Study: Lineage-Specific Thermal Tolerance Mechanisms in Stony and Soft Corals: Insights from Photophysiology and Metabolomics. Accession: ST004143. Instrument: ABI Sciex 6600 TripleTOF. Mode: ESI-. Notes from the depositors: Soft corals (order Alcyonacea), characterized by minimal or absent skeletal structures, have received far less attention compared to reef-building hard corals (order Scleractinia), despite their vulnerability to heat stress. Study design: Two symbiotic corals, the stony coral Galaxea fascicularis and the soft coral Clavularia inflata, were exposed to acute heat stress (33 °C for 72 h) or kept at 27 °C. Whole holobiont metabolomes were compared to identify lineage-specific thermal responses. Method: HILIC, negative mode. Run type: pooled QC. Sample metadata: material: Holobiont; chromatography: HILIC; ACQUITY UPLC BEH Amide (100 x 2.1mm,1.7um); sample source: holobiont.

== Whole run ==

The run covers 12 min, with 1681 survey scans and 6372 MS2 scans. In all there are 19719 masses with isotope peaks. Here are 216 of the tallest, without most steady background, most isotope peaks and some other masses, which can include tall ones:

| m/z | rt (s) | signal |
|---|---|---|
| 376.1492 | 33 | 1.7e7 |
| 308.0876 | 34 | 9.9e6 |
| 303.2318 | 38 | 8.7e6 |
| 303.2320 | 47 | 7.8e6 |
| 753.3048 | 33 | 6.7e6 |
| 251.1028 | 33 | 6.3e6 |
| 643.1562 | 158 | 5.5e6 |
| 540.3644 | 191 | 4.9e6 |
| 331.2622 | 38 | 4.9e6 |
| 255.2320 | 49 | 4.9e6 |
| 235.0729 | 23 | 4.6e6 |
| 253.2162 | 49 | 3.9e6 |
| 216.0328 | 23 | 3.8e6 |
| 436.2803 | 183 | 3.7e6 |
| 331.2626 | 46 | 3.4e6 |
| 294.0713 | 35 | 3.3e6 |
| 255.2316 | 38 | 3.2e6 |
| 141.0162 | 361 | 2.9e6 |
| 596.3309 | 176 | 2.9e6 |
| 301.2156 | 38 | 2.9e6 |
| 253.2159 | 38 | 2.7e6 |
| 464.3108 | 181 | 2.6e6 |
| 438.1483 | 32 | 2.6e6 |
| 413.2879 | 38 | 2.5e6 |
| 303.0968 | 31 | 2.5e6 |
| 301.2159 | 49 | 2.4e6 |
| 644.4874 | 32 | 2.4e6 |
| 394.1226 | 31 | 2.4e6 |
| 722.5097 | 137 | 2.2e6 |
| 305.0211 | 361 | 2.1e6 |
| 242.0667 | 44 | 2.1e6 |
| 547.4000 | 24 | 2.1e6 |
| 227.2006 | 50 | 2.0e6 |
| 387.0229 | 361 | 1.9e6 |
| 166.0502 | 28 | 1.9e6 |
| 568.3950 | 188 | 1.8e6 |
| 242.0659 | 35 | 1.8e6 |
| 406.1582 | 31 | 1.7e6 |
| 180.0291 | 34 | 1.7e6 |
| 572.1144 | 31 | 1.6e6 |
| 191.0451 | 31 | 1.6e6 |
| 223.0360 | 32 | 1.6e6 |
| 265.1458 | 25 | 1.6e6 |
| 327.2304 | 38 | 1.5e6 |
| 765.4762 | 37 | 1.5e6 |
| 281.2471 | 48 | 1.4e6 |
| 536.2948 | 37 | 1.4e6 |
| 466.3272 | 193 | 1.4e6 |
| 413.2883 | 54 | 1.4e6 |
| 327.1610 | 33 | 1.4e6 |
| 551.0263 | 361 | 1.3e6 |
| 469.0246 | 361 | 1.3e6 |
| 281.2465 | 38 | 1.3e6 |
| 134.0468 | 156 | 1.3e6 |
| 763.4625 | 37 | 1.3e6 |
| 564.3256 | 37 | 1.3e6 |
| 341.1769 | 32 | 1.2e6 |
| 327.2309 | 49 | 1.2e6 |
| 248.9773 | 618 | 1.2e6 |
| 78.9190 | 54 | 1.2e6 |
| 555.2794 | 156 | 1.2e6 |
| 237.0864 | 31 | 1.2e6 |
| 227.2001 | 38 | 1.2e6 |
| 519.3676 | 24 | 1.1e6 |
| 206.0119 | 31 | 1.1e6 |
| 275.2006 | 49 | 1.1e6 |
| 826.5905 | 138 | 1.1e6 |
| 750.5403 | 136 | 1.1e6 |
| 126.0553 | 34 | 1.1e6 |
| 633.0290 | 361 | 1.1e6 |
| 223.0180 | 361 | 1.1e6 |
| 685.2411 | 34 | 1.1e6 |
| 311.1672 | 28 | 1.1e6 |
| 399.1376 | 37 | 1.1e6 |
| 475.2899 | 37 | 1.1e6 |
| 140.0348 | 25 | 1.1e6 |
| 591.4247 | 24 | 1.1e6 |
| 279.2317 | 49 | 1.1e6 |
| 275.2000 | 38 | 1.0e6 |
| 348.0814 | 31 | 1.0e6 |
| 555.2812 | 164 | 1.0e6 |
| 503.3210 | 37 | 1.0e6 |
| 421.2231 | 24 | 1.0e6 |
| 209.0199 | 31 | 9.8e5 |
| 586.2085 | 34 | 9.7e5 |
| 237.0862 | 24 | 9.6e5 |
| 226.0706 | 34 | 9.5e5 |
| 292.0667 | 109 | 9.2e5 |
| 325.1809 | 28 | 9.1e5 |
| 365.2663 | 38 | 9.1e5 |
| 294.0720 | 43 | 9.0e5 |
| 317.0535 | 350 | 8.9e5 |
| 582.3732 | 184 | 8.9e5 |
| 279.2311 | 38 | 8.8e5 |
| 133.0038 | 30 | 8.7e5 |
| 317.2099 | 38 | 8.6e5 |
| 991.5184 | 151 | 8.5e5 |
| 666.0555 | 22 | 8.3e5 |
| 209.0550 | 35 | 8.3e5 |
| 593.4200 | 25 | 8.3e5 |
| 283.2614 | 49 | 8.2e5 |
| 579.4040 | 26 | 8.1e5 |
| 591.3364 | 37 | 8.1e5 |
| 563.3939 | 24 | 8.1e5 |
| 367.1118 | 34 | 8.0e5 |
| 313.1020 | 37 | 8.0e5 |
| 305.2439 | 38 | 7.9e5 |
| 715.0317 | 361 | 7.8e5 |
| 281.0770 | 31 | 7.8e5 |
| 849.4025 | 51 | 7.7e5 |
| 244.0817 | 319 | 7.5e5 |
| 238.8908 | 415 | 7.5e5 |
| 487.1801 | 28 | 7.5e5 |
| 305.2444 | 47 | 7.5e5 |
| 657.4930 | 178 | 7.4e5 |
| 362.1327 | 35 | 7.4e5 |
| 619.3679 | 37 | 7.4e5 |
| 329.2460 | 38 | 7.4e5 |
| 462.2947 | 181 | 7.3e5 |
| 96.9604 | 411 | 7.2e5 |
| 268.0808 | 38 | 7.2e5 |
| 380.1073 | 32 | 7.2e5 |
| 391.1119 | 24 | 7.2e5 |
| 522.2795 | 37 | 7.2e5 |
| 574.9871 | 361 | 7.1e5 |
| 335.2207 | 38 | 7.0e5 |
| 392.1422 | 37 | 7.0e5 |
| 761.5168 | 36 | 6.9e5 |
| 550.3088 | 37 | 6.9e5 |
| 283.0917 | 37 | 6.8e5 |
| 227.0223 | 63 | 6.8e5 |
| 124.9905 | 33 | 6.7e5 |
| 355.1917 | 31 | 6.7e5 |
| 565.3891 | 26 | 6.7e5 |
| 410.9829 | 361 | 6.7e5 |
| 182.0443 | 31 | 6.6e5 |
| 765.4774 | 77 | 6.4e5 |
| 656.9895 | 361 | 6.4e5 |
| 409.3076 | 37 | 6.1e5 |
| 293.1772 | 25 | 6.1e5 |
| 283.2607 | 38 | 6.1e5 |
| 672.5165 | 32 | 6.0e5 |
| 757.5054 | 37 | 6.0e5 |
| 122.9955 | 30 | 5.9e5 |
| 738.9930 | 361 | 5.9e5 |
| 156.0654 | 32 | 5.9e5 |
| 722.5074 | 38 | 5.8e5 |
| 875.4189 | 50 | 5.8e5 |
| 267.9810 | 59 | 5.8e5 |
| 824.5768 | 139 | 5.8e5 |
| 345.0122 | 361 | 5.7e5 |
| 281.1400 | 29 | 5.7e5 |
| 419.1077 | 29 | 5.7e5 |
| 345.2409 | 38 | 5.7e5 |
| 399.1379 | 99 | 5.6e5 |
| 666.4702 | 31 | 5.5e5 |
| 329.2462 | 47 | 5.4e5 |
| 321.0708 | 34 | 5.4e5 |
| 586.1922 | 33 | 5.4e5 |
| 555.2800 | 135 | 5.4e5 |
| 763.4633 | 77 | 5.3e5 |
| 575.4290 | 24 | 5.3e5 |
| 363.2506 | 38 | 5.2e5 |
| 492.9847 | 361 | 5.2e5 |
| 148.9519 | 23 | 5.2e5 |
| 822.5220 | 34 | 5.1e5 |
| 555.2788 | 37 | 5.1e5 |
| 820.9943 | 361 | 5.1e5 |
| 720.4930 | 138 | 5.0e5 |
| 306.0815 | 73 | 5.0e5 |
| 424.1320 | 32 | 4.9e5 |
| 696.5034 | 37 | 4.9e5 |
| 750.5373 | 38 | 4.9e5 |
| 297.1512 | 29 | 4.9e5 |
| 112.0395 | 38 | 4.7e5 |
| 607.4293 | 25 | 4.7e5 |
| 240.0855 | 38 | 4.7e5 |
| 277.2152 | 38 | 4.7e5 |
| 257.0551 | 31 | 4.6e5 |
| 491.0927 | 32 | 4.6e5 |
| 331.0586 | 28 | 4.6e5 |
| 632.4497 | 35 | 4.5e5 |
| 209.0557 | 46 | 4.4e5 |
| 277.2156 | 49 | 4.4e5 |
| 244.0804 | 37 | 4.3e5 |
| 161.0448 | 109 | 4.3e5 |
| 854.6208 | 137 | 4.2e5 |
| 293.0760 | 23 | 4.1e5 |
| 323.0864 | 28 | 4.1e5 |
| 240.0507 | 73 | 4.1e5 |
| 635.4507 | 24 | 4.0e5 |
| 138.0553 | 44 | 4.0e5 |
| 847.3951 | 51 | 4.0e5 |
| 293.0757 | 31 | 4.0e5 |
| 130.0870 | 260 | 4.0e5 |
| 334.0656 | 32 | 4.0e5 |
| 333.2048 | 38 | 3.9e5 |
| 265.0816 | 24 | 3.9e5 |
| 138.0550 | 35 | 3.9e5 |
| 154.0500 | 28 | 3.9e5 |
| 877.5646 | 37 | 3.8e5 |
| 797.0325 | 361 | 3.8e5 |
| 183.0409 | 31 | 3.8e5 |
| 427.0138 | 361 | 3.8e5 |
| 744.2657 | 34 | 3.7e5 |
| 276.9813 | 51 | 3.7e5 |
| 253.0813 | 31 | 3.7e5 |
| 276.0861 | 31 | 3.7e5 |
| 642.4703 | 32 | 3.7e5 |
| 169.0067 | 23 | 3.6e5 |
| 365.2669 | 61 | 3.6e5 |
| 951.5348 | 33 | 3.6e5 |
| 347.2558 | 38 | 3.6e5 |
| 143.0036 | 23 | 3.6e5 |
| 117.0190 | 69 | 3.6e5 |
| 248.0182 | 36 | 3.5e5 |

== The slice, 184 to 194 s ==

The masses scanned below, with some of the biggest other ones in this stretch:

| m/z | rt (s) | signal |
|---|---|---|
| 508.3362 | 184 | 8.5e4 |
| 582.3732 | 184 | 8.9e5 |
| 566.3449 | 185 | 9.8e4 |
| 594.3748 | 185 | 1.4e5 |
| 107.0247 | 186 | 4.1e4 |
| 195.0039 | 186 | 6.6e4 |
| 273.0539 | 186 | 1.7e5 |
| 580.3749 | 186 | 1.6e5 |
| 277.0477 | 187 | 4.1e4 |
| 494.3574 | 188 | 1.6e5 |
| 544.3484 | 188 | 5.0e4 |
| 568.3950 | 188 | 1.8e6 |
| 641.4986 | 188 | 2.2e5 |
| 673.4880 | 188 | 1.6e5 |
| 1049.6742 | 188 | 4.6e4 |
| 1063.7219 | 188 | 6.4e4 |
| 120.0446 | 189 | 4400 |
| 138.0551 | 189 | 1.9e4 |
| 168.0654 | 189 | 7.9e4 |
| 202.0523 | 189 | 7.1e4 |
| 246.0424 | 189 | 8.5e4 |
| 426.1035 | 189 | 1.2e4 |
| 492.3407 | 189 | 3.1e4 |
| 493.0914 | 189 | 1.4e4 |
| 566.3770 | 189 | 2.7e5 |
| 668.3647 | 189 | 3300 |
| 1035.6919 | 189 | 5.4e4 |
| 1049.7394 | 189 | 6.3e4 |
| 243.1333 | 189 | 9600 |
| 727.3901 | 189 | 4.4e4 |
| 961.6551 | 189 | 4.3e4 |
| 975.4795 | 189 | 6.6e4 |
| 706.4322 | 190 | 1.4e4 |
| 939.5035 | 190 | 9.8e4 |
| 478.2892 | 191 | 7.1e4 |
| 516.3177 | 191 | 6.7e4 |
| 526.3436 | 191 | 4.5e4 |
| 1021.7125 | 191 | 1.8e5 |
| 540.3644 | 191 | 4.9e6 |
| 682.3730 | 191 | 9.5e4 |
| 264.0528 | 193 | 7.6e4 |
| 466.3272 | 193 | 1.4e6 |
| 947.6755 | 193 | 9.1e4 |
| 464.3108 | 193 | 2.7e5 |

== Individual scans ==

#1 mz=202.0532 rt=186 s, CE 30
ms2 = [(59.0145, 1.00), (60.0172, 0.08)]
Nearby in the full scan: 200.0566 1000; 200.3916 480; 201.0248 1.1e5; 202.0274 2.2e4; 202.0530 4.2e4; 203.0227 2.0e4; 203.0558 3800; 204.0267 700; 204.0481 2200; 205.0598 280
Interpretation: Low-mass fragments fit 59.0145 C2H3O2-. Candidate ion formulas, none certain: C8H12NO3S- 0.80. Top candidate: [M-H]- of C8H13NO3S. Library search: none.

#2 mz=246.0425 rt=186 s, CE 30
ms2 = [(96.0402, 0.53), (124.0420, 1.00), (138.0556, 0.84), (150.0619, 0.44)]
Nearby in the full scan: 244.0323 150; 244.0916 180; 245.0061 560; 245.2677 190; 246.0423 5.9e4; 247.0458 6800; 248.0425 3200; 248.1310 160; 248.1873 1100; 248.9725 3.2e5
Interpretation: The ion is C9H12NO5S-. A better scan would help confirm this. Some main peaks are unassigned, so the spectrum may be mixed.

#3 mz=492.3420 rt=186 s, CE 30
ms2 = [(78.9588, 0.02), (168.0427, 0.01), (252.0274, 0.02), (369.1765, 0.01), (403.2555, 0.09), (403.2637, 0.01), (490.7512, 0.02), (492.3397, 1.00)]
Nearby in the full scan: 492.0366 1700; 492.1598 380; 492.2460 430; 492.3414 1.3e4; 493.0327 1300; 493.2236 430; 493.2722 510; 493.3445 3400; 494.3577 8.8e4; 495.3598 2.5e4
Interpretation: Best ion formula, uncertain: C25H51NO6P-. A better scan would help confirm this.

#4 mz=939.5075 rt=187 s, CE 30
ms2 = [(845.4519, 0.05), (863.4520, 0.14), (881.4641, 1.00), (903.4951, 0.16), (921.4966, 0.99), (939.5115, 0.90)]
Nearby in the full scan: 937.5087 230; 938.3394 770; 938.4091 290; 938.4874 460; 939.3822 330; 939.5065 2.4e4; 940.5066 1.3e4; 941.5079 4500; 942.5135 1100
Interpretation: Mass differences fit H2O to 921.4966, 2 H2O to 903.4951. Formula: undetermined. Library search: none.

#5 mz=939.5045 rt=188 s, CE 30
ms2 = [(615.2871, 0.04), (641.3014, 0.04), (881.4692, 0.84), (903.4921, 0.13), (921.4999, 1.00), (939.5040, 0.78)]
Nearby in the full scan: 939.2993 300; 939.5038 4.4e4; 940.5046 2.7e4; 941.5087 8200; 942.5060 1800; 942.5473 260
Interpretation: Mass differences fit H2O to 921.4999, 2 H2O to 903.4921. Formula: undetermined. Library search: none.

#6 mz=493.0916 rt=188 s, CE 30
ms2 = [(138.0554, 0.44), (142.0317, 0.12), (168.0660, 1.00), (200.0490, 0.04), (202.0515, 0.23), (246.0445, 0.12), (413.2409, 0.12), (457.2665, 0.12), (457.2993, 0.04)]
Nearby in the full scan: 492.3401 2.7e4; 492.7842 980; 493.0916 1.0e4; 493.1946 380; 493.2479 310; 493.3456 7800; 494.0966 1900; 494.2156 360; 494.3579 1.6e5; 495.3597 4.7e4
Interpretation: Best ion formula, uncertain: C18H25N2O10S2-. Estimated probability 0.65.
Fragment ions: 202.0515: C11H8NO3-; 168.0660: C8H10NO3-; 142.0317: C6H8NOS-; 138.0554: C7H8NO2-

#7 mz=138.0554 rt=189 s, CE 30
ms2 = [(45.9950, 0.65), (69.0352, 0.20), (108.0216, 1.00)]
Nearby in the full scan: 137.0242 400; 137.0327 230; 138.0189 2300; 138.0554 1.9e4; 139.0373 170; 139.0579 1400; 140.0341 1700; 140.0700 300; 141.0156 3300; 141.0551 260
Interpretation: Likely formula C7H9NO2 ([M-H]-, ion C7H8NO2-). Estimated probability 0.86.
Fragment ions: 69.0352: C4H5O- (C3H3NO lost)
Candidates for C7H9NO2 [M-H]-, with the chance of each: 0.13 4-(aminomethoxy)phenol, NCOc1ccc(O)cc1; 0.87 none of these

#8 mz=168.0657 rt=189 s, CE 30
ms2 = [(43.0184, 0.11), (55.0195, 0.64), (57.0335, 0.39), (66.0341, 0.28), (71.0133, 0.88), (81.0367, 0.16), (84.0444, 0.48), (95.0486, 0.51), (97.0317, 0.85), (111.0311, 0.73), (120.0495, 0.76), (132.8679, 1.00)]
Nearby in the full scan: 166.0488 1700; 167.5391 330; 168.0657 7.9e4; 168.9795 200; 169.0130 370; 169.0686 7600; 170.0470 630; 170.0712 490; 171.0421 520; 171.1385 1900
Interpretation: Best ion formula, uncertain: C8H10NO3-. Estimated probability 0.52.
Fragment ions: 95.0486: C6H7O- (C2H3NO2 lost); 84.0444: C4H6NO- (C4H4O2 lost); 71.0133: C3H3O2- (C5H7NO lost); 66.0341: C4H4N- (C4H6O3 lost); 57.0335: C3H5O- (C5H5NO2 lost); 55.0195: C3H3O- (C5H7NO2 lost); 43.0184: C2H3O- (C6H7NO2 lost)

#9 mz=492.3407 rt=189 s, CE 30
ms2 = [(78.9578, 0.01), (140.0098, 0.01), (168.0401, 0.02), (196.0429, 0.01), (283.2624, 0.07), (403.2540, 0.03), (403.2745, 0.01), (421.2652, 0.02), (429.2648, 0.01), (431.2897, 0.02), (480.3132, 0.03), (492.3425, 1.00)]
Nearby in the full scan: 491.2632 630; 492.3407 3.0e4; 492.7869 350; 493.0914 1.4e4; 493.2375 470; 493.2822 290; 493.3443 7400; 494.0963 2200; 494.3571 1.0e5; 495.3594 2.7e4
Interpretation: Best ion formula, uncertain: C25H51NO6P-. A better scan would help confirm this.

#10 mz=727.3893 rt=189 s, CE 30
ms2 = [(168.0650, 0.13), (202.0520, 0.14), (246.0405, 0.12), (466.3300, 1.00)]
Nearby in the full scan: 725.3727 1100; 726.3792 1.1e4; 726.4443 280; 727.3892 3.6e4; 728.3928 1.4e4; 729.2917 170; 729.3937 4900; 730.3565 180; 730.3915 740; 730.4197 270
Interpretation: Formula: undetermined. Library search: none.

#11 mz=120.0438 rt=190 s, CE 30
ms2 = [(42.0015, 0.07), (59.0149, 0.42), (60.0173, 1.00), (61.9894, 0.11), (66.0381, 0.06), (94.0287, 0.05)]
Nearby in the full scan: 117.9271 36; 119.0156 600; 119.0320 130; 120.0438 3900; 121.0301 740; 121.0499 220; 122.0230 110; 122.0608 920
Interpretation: Best ion formula, uncertain: C7H6NO-. Another ion of the same compound would help confirm this. Some main peaks are unassigned, so the spectrum may be mixed.

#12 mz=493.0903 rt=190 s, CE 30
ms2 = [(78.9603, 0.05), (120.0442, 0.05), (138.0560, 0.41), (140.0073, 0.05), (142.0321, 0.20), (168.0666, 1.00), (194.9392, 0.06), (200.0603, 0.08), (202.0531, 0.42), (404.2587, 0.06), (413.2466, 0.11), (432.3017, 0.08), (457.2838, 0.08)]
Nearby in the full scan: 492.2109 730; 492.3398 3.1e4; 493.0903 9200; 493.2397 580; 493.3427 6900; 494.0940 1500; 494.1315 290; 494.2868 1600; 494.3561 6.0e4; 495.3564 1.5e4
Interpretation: Best ion formula, uncertain: C18H25N2O10S2-. Estimated probability 0.65.
Fragment ions: 202.0531: C8H12NO3S-; 200.0603: C5H14NO5S-; 168.0666: C8H10NO3-; 142.0321: C6H8NOS-; 138.0560: C7H8NO2-; 120.0442: C7H6NO-

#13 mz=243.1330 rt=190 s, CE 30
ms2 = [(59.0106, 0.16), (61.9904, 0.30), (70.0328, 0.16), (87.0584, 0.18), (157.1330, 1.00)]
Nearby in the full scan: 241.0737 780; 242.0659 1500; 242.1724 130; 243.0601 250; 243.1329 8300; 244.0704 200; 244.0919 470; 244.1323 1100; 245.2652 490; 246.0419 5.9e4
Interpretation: Mass differences fit C3H2O3 to 157.1330. Candidate ion formulas, none certain: C11H19N2O4- 0.11. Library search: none.

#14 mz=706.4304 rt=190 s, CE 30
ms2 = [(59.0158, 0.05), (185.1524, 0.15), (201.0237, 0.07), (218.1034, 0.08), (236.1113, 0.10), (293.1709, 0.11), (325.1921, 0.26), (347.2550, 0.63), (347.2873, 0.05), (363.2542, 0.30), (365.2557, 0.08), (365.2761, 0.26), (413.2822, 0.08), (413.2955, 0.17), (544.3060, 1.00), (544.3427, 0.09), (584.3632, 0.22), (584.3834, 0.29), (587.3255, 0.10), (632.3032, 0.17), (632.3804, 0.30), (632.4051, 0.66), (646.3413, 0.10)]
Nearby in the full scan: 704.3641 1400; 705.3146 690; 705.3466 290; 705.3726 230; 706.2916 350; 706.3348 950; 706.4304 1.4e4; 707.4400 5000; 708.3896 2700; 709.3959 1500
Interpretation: Candidate ion formulas, none certain: C42H60NO8- 0.36. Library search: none.

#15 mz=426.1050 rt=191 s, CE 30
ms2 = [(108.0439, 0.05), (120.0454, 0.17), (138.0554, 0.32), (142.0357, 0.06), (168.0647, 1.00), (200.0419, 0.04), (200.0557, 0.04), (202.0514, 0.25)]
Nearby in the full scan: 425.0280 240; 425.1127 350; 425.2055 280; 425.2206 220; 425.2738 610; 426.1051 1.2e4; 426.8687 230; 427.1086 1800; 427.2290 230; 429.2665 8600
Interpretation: Candidate ion formulas, none certain: C18H20NO11- 0.55; C15H24NO11S- 0.37. Top candidate: [M-H]- of C18H21NO11. If C18H20NO11-: assigned product ions: 202.0514 C11H8NO3-, 200.0557 C8H10NO5-, 200.0419 C4H10NO8-, 168.0647 C8H10NO3-, 142.0357 C2H8NO6-, 138.0554 C7H8NO2-, 120.0454 C7H6NO-, 108.0439 C6H6NO-. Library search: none.

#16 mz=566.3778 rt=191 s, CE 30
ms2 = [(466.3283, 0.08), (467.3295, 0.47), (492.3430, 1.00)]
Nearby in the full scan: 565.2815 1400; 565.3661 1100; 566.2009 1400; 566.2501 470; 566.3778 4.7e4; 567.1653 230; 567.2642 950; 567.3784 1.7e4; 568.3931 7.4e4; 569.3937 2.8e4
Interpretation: Candidate ion formulas, none certain: C30H52N3O7- 0.53. Top candidate: [M-H]- of C30H53N3O7. If C30H52N3O7-: fragment formulas: 492.3430 C27H46N3O5-, 467.3295 C29H43N2O3-, 466.3283 C25H44N3O5-. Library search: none.

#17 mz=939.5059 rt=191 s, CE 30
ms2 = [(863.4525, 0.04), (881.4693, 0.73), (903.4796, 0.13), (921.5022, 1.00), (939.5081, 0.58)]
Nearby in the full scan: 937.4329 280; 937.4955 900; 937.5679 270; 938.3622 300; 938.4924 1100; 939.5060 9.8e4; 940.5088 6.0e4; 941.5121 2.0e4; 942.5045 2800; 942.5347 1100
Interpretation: Mass differences fit H2O to 921.5022, 2 H2O to 903.4796. Formula: undetermined. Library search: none.

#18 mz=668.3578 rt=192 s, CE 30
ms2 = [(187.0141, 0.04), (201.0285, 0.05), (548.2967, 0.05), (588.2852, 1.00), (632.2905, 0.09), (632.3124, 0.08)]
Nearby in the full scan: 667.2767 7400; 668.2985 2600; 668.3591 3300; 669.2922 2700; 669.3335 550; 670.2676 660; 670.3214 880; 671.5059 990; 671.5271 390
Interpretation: Candidate ion formulas, none certain: C34H55NO10P- 0.23; C41H50NO7- 0.15. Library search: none.

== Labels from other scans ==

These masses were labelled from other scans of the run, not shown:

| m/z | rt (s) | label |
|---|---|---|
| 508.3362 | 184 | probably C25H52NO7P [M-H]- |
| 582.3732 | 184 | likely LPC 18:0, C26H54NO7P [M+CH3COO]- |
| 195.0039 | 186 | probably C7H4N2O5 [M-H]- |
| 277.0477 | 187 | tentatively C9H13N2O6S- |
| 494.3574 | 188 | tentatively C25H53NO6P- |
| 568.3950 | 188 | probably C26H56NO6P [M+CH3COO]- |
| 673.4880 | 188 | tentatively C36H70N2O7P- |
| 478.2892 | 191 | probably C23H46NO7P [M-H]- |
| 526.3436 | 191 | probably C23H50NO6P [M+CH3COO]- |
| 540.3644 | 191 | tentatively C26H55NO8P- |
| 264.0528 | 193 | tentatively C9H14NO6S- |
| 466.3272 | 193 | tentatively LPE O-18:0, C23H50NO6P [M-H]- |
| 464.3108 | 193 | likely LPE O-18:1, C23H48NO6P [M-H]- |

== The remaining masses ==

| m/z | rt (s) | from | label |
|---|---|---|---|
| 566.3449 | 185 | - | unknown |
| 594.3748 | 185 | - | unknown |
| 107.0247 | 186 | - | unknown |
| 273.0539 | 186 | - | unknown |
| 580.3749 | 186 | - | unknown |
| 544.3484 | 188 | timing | probably [M+Cl]- of the molecule that gives 568.3950 (C26H56NO6P) |
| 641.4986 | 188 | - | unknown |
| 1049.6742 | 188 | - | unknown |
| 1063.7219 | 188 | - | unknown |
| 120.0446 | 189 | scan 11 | tentatively C7H6NO- (the spectrum may be mixed) |
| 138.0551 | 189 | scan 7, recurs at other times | probably C7H9NO2 [M-H]- (perhaps background, or a peak's tail) |
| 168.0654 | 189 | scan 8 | tentatively C8H10NO3- |
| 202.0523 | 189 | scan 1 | unknown |
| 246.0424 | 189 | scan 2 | probably C9H12NO5S- (the spectrum may be mixed) |
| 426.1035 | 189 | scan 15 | unknown |
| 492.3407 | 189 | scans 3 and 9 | tentatively C25H51NO6P- |
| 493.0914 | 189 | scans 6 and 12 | tentatively C18H25N2O10S2- |
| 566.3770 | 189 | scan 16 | unknown |
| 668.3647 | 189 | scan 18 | unknown |
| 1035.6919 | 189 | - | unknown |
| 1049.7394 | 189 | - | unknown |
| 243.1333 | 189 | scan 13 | unknown |
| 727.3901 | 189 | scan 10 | unknown |
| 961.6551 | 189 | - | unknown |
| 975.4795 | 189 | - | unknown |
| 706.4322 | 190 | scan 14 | unknown |
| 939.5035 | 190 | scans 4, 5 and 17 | unknown |
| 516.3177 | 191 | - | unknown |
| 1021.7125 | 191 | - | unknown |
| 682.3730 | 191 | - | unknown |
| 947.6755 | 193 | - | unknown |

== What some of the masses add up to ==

- At 188 s, 2 masses probably come from one molecule, C26H56NO6P: 568.3950 [M+CH3COO]- and 544.3484 [M+Cl]-.